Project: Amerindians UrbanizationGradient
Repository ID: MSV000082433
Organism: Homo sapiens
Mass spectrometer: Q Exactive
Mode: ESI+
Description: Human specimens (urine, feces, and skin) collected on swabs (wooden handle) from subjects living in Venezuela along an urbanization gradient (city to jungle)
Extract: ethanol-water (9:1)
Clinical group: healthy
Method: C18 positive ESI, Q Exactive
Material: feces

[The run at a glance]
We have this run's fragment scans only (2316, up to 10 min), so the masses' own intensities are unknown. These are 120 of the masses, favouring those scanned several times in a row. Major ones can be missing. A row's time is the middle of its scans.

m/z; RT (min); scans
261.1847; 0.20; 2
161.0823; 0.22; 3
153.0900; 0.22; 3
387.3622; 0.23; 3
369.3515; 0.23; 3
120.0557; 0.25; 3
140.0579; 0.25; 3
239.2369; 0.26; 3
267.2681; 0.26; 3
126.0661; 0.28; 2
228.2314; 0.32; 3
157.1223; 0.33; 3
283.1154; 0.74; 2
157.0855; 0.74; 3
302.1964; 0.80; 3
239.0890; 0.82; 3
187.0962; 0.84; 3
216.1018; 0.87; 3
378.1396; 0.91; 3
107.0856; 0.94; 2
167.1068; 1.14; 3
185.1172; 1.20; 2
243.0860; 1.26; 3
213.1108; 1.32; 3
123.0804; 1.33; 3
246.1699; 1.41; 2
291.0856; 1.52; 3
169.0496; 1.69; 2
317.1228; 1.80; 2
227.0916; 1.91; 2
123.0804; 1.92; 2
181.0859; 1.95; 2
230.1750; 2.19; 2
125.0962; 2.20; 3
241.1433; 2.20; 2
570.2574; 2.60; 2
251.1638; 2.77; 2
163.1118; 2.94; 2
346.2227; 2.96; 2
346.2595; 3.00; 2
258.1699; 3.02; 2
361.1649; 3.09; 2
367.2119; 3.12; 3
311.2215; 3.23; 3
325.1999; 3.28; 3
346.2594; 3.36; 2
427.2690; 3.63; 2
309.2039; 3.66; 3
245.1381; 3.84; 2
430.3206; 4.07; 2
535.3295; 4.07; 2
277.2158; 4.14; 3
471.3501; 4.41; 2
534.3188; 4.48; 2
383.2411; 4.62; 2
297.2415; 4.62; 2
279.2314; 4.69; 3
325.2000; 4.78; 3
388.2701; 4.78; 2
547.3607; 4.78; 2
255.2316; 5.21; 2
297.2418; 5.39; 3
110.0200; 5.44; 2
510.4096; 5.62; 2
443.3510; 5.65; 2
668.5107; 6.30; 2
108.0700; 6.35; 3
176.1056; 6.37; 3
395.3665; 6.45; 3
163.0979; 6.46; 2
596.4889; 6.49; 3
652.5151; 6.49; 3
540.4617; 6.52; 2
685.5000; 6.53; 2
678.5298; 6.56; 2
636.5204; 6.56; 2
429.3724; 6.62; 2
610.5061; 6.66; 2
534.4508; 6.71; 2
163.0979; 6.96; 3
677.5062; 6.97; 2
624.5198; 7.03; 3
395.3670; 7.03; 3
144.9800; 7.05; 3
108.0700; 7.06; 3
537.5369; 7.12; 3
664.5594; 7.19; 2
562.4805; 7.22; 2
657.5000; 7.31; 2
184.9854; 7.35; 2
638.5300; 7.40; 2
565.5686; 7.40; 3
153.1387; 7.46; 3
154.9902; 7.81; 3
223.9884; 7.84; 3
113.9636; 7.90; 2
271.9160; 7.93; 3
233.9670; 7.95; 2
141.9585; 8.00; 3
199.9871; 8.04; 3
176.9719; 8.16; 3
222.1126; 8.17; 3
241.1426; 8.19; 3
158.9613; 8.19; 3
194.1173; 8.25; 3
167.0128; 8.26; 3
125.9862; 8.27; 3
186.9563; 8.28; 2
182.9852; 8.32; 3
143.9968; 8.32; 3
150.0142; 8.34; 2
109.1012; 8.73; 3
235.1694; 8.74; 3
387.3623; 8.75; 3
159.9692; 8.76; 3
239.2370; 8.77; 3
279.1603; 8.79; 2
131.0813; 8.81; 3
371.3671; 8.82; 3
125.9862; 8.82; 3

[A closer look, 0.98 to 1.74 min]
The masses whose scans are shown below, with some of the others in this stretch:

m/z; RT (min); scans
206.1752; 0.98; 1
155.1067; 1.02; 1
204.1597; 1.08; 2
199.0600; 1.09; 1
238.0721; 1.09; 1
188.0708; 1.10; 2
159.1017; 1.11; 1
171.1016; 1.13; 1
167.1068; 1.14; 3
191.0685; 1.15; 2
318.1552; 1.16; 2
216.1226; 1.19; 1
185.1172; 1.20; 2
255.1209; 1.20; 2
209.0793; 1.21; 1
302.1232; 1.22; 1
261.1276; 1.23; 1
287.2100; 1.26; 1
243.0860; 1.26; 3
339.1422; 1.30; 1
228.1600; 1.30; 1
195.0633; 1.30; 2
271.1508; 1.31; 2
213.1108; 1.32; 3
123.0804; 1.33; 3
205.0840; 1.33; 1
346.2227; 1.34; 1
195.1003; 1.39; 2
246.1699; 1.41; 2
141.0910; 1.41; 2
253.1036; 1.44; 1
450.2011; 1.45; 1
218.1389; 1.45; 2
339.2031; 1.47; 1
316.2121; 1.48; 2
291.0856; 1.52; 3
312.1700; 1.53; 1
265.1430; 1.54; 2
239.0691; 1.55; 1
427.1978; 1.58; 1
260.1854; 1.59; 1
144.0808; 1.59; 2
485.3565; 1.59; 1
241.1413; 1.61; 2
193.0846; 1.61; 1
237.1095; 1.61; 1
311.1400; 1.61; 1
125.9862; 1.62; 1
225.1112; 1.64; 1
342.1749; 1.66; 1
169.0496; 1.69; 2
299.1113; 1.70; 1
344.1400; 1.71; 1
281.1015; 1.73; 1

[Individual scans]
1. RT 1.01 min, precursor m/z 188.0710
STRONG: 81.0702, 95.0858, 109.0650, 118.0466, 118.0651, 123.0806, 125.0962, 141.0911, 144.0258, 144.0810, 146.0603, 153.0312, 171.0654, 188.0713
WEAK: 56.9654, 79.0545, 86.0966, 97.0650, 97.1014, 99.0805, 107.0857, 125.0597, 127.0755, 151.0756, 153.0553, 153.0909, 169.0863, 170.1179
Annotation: Tentative composition C11H10NO2+.

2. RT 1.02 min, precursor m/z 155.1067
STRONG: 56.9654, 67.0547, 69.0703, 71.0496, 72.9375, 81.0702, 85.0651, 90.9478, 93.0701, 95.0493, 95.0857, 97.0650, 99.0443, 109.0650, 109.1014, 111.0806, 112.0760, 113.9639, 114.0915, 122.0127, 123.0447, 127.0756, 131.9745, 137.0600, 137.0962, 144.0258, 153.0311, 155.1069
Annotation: Ion C9H15O2+, likely [M+H]+ of C9H14O2; structure open. Confidence 0.93.
Fragment ions: m/z 155.1069 C9H15O2+ precursor; m/z 137.0962 C9H13O+ loss of H2O; m/z 127.0756 C7H11O2+ loss of C2H4; m/z 111.0806 C7H11O+ loss of C2H4O; m/z 109.1014 C8H13+ loss of CH2O2; m/z 109.0650 C7H9O+ loss of C2H6O; m/z 99.0443 C5H7O2+ loss of C4H8; m/z 97.0650 C6H9O+ loss of C3H6O; m/z 95.0857 C7H11+ loss of C2H4O2; m/z 95.0493 C6H7O+ loss of C3H8O; m/z 93.0701 C7H9+ loss of C2H6O2; m/z 85.0651 C5H9O+ loss of C4H6O; m/z 81.0702 C6H9+ loss of C3H6O2; m/z 71.0496 C4H7O+ loss of C5H8O; m/z 69.0703 C5H9+ loss of C4H6O2; m/z 67.0547 C5H7+ loss of C4H8O2
Structure candidates for C9H14O2 [M+H]+, most likely first: 4-methyloct-3-ene-2,7-dione, CC(=O)C=C(C)CCC(C)=O 6%; 3-methyloct-3-ene-2,7-dione, CC(=O)CCC=C(C)C(C)=O 6%; none of these 88%

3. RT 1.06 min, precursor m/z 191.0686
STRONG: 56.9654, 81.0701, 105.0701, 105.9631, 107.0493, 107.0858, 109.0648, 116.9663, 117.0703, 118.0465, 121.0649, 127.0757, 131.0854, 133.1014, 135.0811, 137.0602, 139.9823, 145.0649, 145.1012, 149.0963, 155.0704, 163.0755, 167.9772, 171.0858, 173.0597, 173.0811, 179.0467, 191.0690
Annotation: Fragments with one fitting formula: 135.0811 C9H11O+, 131.0854 C10H11+, 127.0757 C7H11O2+, 107.0858 C8H11+, 107.0493 C7H7O+, 105.0701 C8H9+, 81.0701 C6H9+.

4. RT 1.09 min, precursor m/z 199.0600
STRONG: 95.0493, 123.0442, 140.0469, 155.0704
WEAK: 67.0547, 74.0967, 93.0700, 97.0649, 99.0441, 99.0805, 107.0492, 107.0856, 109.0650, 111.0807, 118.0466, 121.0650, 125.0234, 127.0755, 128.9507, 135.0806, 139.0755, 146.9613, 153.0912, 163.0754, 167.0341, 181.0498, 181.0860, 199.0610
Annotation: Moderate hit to Syringic acid, COc1cc(C(=O)O)cc(OC)c1O; C9H10O5 as [M+H]+. The formula is firmer than the structure. Class: Benzene and substituted derivatives.
Fragment ions: m/z 199.0610 C9H11O5+ precursor; m/z 181.0498 C9H9O4+ loss of H2O; m/z 167.0341 C8H7O4+ loss of CH4O; m/z 155.0704 C8H11O3+ loss of CO2; m/z 140.0469 C7H8O3+•; m/z 125.0234 C6H5O3+ loss of C3H6O2; m/z 123.0442 C7H7O2+ loss of C2H4O3; m/z 95.0493 C6H7O+; m/z 67.0547 C5H7+

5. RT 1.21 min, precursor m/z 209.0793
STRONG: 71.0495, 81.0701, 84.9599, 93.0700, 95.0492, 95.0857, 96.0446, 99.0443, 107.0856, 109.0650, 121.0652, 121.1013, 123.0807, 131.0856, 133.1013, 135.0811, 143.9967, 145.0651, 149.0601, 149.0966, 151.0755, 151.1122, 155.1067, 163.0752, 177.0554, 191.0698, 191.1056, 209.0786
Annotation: Tentative composition C9H14NaO4+. This ion alone may not settle the call. Confidence 0.75.
Fragment ions: m/z 209.0786 C9H14NaO4+ precursor; m/z 151.0755 C9H11O2+; m/z 149.0601 C9H9O2+; m/z 135.0811 C9H11O+; m/z 121.0652 C8H9O+; m/z 109.0650 C7H9O+; m/z 107.0856 C8H11+; m/z 99.0443 C5H7O2+; m/z 95.0857 C7H11+; m/z 95.0492 C6H7O+; m/z 93.0700 C7H9+; m/z 81.0701 C6H9+; m/z 71.0495 C4H7O+

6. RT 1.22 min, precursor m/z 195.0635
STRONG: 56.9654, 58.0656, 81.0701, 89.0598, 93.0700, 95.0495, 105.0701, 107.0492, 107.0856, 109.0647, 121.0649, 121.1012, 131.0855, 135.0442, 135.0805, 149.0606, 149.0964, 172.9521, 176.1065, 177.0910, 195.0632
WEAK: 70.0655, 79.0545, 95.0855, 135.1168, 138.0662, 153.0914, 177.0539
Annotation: Mass differences fit H2O to 177.0539. Fragments with one fitting formula: 138.0662 C6H8N3O+, 121.0649 C8H9O+, 107.0856 C8H11+, 105.0701 C8H9+, 95.0855 C7H11+, 95.0495 C6H7O+, 93.0700 C7H9+, 89.0598 C4H9O2+, 81.0701 C6H9+, 79.0545 C6H7+, 58.0656 C3H8N+. Commonly read as 89.0598 (polyethylene glycol unit), though other structures fit.

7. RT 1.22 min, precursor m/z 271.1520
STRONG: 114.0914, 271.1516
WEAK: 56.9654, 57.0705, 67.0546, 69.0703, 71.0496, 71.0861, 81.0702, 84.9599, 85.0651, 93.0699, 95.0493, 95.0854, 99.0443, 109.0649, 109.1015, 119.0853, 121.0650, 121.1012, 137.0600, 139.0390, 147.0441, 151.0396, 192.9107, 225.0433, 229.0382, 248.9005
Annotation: Tentative composition C12H24NaO5+. Confidence 0.80.
Fragment ions: m/z 271.1516 C12H24NaO5+ precursor; m/z 137.0600 C8H9O2+; m/z 121.0650 C8H9O+; m/z 119.0853 C9H11+; m/z 109.1015 C8H13+; m/z 109.0649 C7H9O+; m/z 99.0443 C5H7O2+; m/z 95.0854 C7H11+; m/z 95.0493 C6H7O+; m/z 93.0699 C7H9+; m/z 85.0651 C5H9O+; m/z 81.0702 C6H9+; m/z 71.0861 C5H11+; m/z 71.0496 C4H7O+; m/z 69.0703 C5H9+; m/z 67.0546 C5H7+; m/z 57.0705 C4H9+

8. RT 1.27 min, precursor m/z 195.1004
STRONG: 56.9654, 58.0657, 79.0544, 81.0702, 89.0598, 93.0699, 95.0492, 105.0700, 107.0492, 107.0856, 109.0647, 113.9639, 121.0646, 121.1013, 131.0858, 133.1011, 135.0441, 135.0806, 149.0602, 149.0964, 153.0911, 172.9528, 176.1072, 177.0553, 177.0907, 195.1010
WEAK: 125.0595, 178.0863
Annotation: Mass differences fit H2O to 177.0907, C2H2O to 153.0911, C2H4O2 to 135.0806. Fragments with one fitting formula: 149.0964 C10H13O+, 135.0806 C9H11O+, 131.0858 C10H11+, 107.0856 C8H11+, 105.0700 C8H9+, 93.0699 C7H9+, 89.0598 C4H9O2+, 81.0702 C6H9+, 79.0544 C6H7+, 58.0657 C3H8N+. Commonly read as 89.0598 (polyethylene glycol unit), though other structures fit.

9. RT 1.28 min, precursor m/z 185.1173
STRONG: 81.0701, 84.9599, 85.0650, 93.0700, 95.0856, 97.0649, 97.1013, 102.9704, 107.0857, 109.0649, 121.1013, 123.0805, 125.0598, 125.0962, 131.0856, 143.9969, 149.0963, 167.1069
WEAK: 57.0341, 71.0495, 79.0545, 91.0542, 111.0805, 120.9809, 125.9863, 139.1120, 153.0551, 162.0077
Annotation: Ion C10H17O3+, likely [M+H]+ of C10H16O3; structure open. Confidence 0.85.
Fragment ions: m/z 167.1069 C10H15O2+ loss of H2O; m/z 149.0963 C10H13O+ loss of 2 H2O; m/z 139.1120 C9H15O+ loss of CH2O2; m/z 131.0856 C10H11+ loss of 3 H2O; m/z 125.0598 C7H9O2+ loss of C3H8O; m/z 111.0805 C7H11O+ loss of C3H6O2; m/z 109.0649 C7H9O+ loss of C3H8O2; m/z 107.0857 C8H11+ loss of C2H6O3; m/z 97.1013 C7H13+ loss of C3H4O3; m/z 97.0649 C6H9O+ loss of C4H8O2; m/z 95.0856 C7H11+ loss of C3H6O3; m/z 93.0700 C7H9+ loss of C3H8O3; m/z 91.0542 C7H7+; m/z 85.0650 C5H9O+; m/z 81.0701 C6H9+; m/z 79.0545 C6H7+; m/z 71.0495 C4H7O+; m/z 57.0341 C3H5O+

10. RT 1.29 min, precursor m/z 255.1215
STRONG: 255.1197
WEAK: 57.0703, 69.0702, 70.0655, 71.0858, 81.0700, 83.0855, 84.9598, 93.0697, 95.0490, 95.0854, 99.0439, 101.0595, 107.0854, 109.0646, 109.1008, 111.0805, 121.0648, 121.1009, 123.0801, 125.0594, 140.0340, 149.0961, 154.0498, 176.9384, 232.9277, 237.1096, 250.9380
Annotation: Mass differences fit C6H10O4 to 109.0646, C6H10O5 to 93.0697. Fragments with one fitting formula: 109.1008 C8H13+, 107.0854 C8H11+, 95.0854 C7H11+, 93.0697 C7H9+, 83.0855 C6H11+, 81.0700 C6H9+, 71.0858 C5H11+, 70.0655 C4H8N+, 69.0702 C5H9+, 57.0703 C4H9+. Commonly read as 70.0655 (proline immonium), though other structures fit.

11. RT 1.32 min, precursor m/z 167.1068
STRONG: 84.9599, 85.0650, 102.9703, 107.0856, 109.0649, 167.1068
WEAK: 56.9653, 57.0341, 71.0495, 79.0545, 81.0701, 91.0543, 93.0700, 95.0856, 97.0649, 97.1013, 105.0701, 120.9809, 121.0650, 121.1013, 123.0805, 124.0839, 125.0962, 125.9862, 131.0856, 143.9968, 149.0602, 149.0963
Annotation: Appears at about the same time as scan 9, and the two masses fit one molecule, C10H16O3, as [M+H]+ there and [M+H-H2O]+ here. The ion is then C10H15O2+.
Fragment ions: m/z 167.1068 C10H15O2+ precursor; m/z 149.0963 C10H13O+ loss of H2O; m/z 131.0856 C10H11+ loss of 2 H2O; m/z 109.0649 C7H9O+ loss of C3H6O; m/z 107.0856 C8H11+ loss of C2H4O2; m/z 97.1013 C7H13+ loss of C3H2O2; m/z 95.0856 C7H11+ loss of C3H4O2; m/z 93.0700 C7H9+ loss of C3H6O2; m/z 91.0543 C7H7+ loss of C3H8O2; m/z 85.0650 C5H9O+ loss of C5H6O; m/z 81.0701 C6H9+ loss of C4H6O2; m/z 79.0545 C6H7+ loss of C4H8O2

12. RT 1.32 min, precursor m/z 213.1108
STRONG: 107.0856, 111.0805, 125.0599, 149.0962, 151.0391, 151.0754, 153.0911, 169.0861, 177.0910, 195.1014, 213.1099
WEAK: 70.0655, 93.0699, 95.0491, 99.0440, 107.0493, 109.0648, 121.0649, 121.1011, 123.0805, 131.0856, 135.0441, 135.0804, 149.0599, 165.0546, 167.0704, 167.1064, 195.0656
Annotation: Mass differences fit H2O to 195.1014, 2 H2O to 177.0910, CH2O2 to 167.1064. Fragments with one fitting formula: 125.0599 C7H9O2+, 121.0649 C8H9O+, 107.0856 C8H11+, 107.0493 C7H7O+, 93.0699 C7H9+, 70.0655 C4H8N+. Commonly read as 70.0655 (proline immonium), though other structures fit.

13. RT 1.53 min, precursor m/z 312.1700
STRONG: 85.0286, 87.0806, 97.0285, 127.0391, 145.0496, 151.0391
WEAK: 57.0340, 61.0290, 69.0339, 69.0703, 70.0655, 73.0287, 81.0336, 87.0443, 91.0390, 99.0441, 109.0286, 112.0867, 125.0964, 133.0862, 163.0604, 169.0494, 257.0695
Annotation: Fragments with one fitting formula: 112.0867 C5H10N3+, 109.0286 C6H5O2+, 91.0390 C3H7O3+, 87.0806 C5H11O+, 85.0286 C4H5O2+, 70.0655 C4H8N+, 69.0703 C5H9+, 69.0339 C4H5O+, 61.0290 C2H5O2+.

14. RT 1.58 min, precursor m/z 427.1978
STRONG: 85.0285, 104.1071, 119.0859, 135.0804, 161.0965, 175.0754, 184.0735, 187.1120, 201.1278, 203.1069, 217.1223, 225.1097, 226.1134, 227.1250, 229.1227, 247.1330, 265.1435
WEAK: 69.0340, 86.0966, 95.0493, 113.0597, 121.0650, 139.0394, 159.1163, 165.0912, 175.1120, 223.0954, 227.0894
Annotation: Tentative formulas, best first: C22H27N4O5+, score 0.57. If right, neutral C22H26N4O5, [M+H]+. Assuming C22H27N4O5+: assigned ions: 247.1330 C15H19O3+, 229.1227 C15H17O2+, 217.1223 C14H17O2+, 203.1069 C13H15O2+, 201.1278 C14H17O+, 187.1120 C13H15O+, 175.1120 C12H15O+, 175.0754 C11H11O2+, 165.0912 C10H13O2+, 161.0965 C11H13O+, 159.1163 C12H15+, 139.0394 C7H7O3+, 135.0804 C9H11O+, 121.0650 C8H9O+, 119.0859 C9H11+, 113.0597 C6H9O2+, 104.1071 C5H14NO+, 95.0493 C6H7O+, 86.0966 C5H12N+, 85.0285 C4H5O2+, 69.0340 C4H5O+.

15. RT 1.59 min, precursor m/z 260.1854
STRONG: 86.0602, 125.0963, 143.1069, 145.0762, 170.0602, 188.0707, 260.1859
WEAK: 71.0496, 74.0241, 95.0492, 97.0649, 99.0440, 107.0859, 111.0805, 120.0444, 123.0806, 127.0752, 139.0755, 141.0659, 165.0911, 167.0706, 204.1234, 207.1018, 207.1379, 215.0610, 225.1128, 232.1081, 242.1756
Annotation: Tentative composition C13H26NO4+. Confidence 0.81.
Fragment ions: m/z 260.1859 C13H26NO4+ precursor; m/z 242.1756 C13H24NO3+ loss of H2O; m/z 207.1379 C13H19O2+ loss of 2 H2O + NH3; m/z 204.1234 C9H18NO4+ loss of C4H8; m/z 165.0911 C10H13O2+; m/z 143.1069 C8H15O2+; m/z 139.0755 C8H11O2+; m/z 127.0752 C7H11O2+; m/z 120.0444 C7H6NO+; m/z 111.0805 C7H11O+; m/z 107.0859 C8H11+; m/z 99.0440 C5H7O2+; m/z 97.0649 C6H9O+; m/z 95.0492 C6H7O+; m/z 86.0602 C4H8NO+; m/z 74.0241 C2H4NO2+; m/z 71.0496 C4H7O+

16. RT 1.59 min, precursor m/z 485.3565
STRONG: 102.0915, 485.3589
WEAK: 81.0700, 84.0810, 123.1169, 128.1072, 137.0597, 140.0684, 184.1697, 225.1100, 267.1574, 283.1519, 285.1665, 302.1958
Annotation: [M+H]+ of C26H48N2O6, probably CC1(C)CC(OC(=O)CCC(=O)OC2CC(C)(C)N(CCO)C(C)(C)C2)CC(C)(C)N1CCO. Confidence 0.71. Likely class: Piperidines.
Fragment ions: m/z 485.3589 C26H49N2O6+ precursor; m/z 302.1958 C15H28NO5+ (piece *OC(=O)CCC(=O)OC1CC(C)(C)N(CCO)C(C)(C)C1); m/z 184.1697 C11H22NO+ (piece *C1CC(C)(C)N(CCO)C(C)(C)C1); m/z 128.1072 C7H14NO+; m/z 123.1169 C9H15+; m/z 102.0915 C5H12NO+
Structure candidates for C26H48N2O6 [M+H]+, most likely first: CC1(C)CC(OC(=O)CCC(=O)OC2CC(C)(C)N(CCO)C(C)(C)C2)CC(C)(C)N1CCO 71%; CCON1C(C)(C)CC(OC(=O)CCC(=O)OC2CC(C)(C)N(OCC)C(C)(C)C2)CC1(C)C 4%; none of these 25%

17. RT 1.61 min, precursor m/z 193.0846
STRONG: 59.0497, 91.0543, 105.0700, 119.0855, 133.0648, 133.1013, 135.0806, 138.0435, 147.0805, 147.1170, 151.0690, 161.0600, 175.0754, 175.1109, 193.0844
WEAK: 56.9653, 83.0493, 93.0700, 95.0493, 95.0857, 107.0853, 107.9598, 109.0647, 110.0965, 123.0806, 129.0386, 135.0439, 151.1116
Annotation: Mass differences fit C2H2O3 to 119.0855, C3H2O3 to 107.0853. Fragments with one fitting formula: 135.0806 C9H11O+, 119.0855 C9H11+, 107.0853 C8H11+, 105.0700 C8H9+, 95.0857 C7H11+, 95.0493 C6H7O+, 93.0700 C7H9+, 91.0543 C7H7+, 83.0493 C5H7O+, 59.0497 C3H7O+. Commonly read as 91.0543 (benzyl or tropylium), though other structures fit.

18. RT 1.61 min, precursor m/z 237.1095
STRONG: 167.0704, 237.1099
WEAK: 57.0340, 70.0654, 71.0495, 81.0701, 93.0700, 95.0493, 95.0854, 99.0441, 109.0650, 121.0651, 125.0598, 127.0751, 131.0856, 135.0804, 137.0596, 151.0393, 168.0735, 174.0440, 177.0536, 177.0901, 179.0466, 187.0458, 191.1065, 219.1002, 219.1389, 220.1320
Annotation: Mass differences fit H2O to 219.1002. Fragments with one fitting formula: 109.0650 C7H9O+, 95.0854 C7H11+, 95.0493 C6H7O+, 93.0700 C7H9+, 81.0701 C6H9+, 71.0495 C4H7O+, 70.0654 C4H8N+, 57.0340 C3H5O+. Commonly read as 70.0654 (proline immonium), though other structures fit.

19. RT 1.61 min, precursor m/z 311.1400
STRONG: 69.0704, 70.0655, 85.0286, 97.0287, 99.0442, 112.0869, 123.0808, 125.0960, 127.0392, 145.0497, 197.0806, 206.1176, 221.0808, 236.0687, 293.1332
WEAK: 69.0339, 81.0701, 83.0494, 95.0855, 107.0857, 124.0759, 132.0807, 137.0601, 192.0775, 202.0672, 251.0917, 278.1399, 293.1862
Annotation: Fragments with one fitting formula: 132.0807 C9H10N+, 127.0392 C6H7O3+, 124.0759 C7H10NO+, 112.0869 C5H10N3+, 107.0857 C8H11+, 99.0442 C5H7O2+, 97.0287 C5H5O2+, 95.0855 C7H11+, 85.0286 C4H5O2+, 83.0494 C5H7O+, 81.0701 C6H9+, 70.0655 C4H8N+, 69.0704 C5H9+, 69.0339 C4H5O+. Commonly read as 70.0655 (proline immonium), though other structures fit.

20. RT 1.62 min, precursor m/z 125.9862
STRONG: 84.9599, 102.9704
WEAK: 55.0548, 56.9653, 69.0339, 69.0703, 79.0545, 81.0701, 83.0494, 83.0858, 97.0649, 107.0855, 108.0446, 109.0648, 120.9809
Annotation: Reads as calcium adduct ion (CaC3H4NO2+). Confidence 0.65.

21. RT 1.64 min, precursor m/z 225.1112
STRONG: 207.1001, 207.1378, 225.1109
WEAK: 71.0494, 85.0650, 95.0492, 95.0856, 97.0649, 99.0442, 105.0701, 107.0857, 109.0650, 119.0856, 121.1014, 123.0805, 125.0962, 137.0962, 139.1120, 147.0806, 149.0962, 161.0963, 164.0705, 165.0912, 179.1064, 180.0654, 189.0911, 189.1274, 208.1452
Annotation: Mass differences fit H2O to 207.1001, 2 H2O to 189.0911, C2H4O2 to 165.0912, CH2O2 + H2O to 161.0963. Fragments with one fitting formula: 139.1120 C9H15O+, 119.0856 C9H11+, 109.0650 C7H9O+, 107.0857 C8H11+, 105.0701 C8H9+, 99.0442 C5H7O2+, 97.0649 C6H9O+, 95.0856 C7H11+, 85.0650 C5H9O+, 71.0494 C4H7O+.

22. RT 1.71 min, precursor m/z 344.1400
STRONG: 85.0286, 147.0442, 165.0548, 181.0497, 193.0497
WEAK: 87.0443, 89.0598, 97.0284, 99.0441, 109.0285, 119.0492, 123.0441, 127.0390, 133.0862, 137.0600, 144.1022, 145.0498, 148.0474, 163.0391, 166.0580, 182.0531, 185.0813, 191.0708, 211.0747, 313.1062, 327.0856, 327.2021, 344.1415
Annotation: Fragments with one fitting formula: 89.0598 C4H9O2+, 85.0286 C4H5O2+.

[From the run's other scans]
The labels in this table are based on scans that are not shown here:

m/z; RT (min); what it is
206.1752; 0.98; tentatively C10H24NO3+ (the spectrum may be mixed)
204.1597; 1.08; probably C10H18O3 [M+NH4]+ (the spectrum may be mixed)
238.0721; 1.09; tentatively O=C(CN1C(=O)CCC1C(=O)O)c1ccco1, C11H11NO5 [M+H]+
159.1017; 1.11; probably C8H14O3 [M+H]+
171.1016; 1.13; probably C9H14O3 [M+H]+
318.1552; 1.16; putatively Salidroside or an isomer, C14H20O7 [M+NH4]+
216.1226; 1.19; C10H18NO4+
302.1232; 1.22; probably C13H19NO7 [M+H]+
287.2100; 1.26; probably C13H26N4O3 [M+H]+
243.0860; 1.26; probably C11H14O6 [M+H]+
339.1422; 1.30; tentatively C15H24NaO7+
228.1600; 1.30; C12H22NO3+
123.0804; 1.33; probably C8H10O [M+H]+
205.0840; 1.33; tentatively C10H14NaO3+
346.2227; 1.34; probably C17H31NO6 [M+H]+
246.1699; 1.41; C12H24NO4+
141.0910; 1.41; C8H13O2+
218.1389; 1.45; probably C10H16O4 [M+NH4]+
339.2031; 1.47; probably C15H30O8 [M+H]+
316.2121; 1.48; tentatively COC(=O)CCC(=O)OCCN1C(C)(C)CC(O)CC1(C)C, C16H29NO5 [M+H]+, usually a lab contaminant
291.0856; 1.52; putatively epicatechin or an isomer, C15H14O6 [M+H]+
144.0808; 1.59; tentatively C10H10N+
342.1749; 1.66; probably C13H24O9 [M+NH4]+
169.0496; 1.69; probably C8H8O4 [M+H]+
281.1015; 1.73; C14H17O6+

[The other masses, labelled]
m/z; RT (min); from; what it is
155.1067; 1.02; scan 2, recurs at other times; probably C9H14O2 [M+H]+ (perhaps background, or a peak's tail)
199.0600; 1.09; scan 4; tentatively Syringic acid or an isomer, C9H10O5 [M+H]+
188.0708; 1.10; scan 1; tentatively C11H10NO2+
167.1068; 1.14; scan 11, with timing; probably [M+H-H2O]+ of the molecule that gives 185.1172 (C10H16O3)
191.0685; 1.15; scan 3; unknown
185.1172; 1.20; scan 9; probably C10H16O3 [M+H]+
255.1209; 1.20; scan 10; unknown
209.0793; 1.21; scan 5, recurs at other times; tentatively C9H14NaO4+ (perhaps background, or a peak's tail)
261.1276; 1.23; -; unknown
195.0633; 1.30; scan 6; unknown
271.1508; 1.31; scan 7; tentatively C12H24NaO5+
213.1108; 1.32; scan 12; unknown
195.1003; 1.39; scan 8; unknown
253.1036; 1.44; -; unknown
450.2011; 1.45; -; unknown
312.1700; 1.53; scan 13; unknown
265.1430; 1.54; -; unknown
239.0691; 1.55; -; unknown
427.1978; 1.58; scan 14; unknown
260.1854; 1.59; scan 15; tentatively C13H26NO4+
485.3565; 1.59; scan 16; likely CC1(C)CC(OC(=O)CCC(=O)OC2CC(C)(C)N(CCO)C(C)(C)C2)CC(C)(C)N1CCO, C26H48N2O6 [M+H]+, usually a lab contaminant
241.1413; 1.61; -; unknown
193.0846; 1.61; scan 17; unknown
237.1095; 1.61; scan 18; unknown
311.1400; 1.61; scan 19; unknown
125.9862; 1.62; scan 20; probably a calcium adduct ion
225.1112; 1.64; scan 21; unknown
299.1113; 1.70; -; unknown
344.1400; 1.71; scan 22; unknown

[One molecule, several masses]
- At 1.20 min, 2 masses probably come from one molecule, C10H16O3: 185.1172 [M+H]+ and 167.1068 [M+H-H2O]+.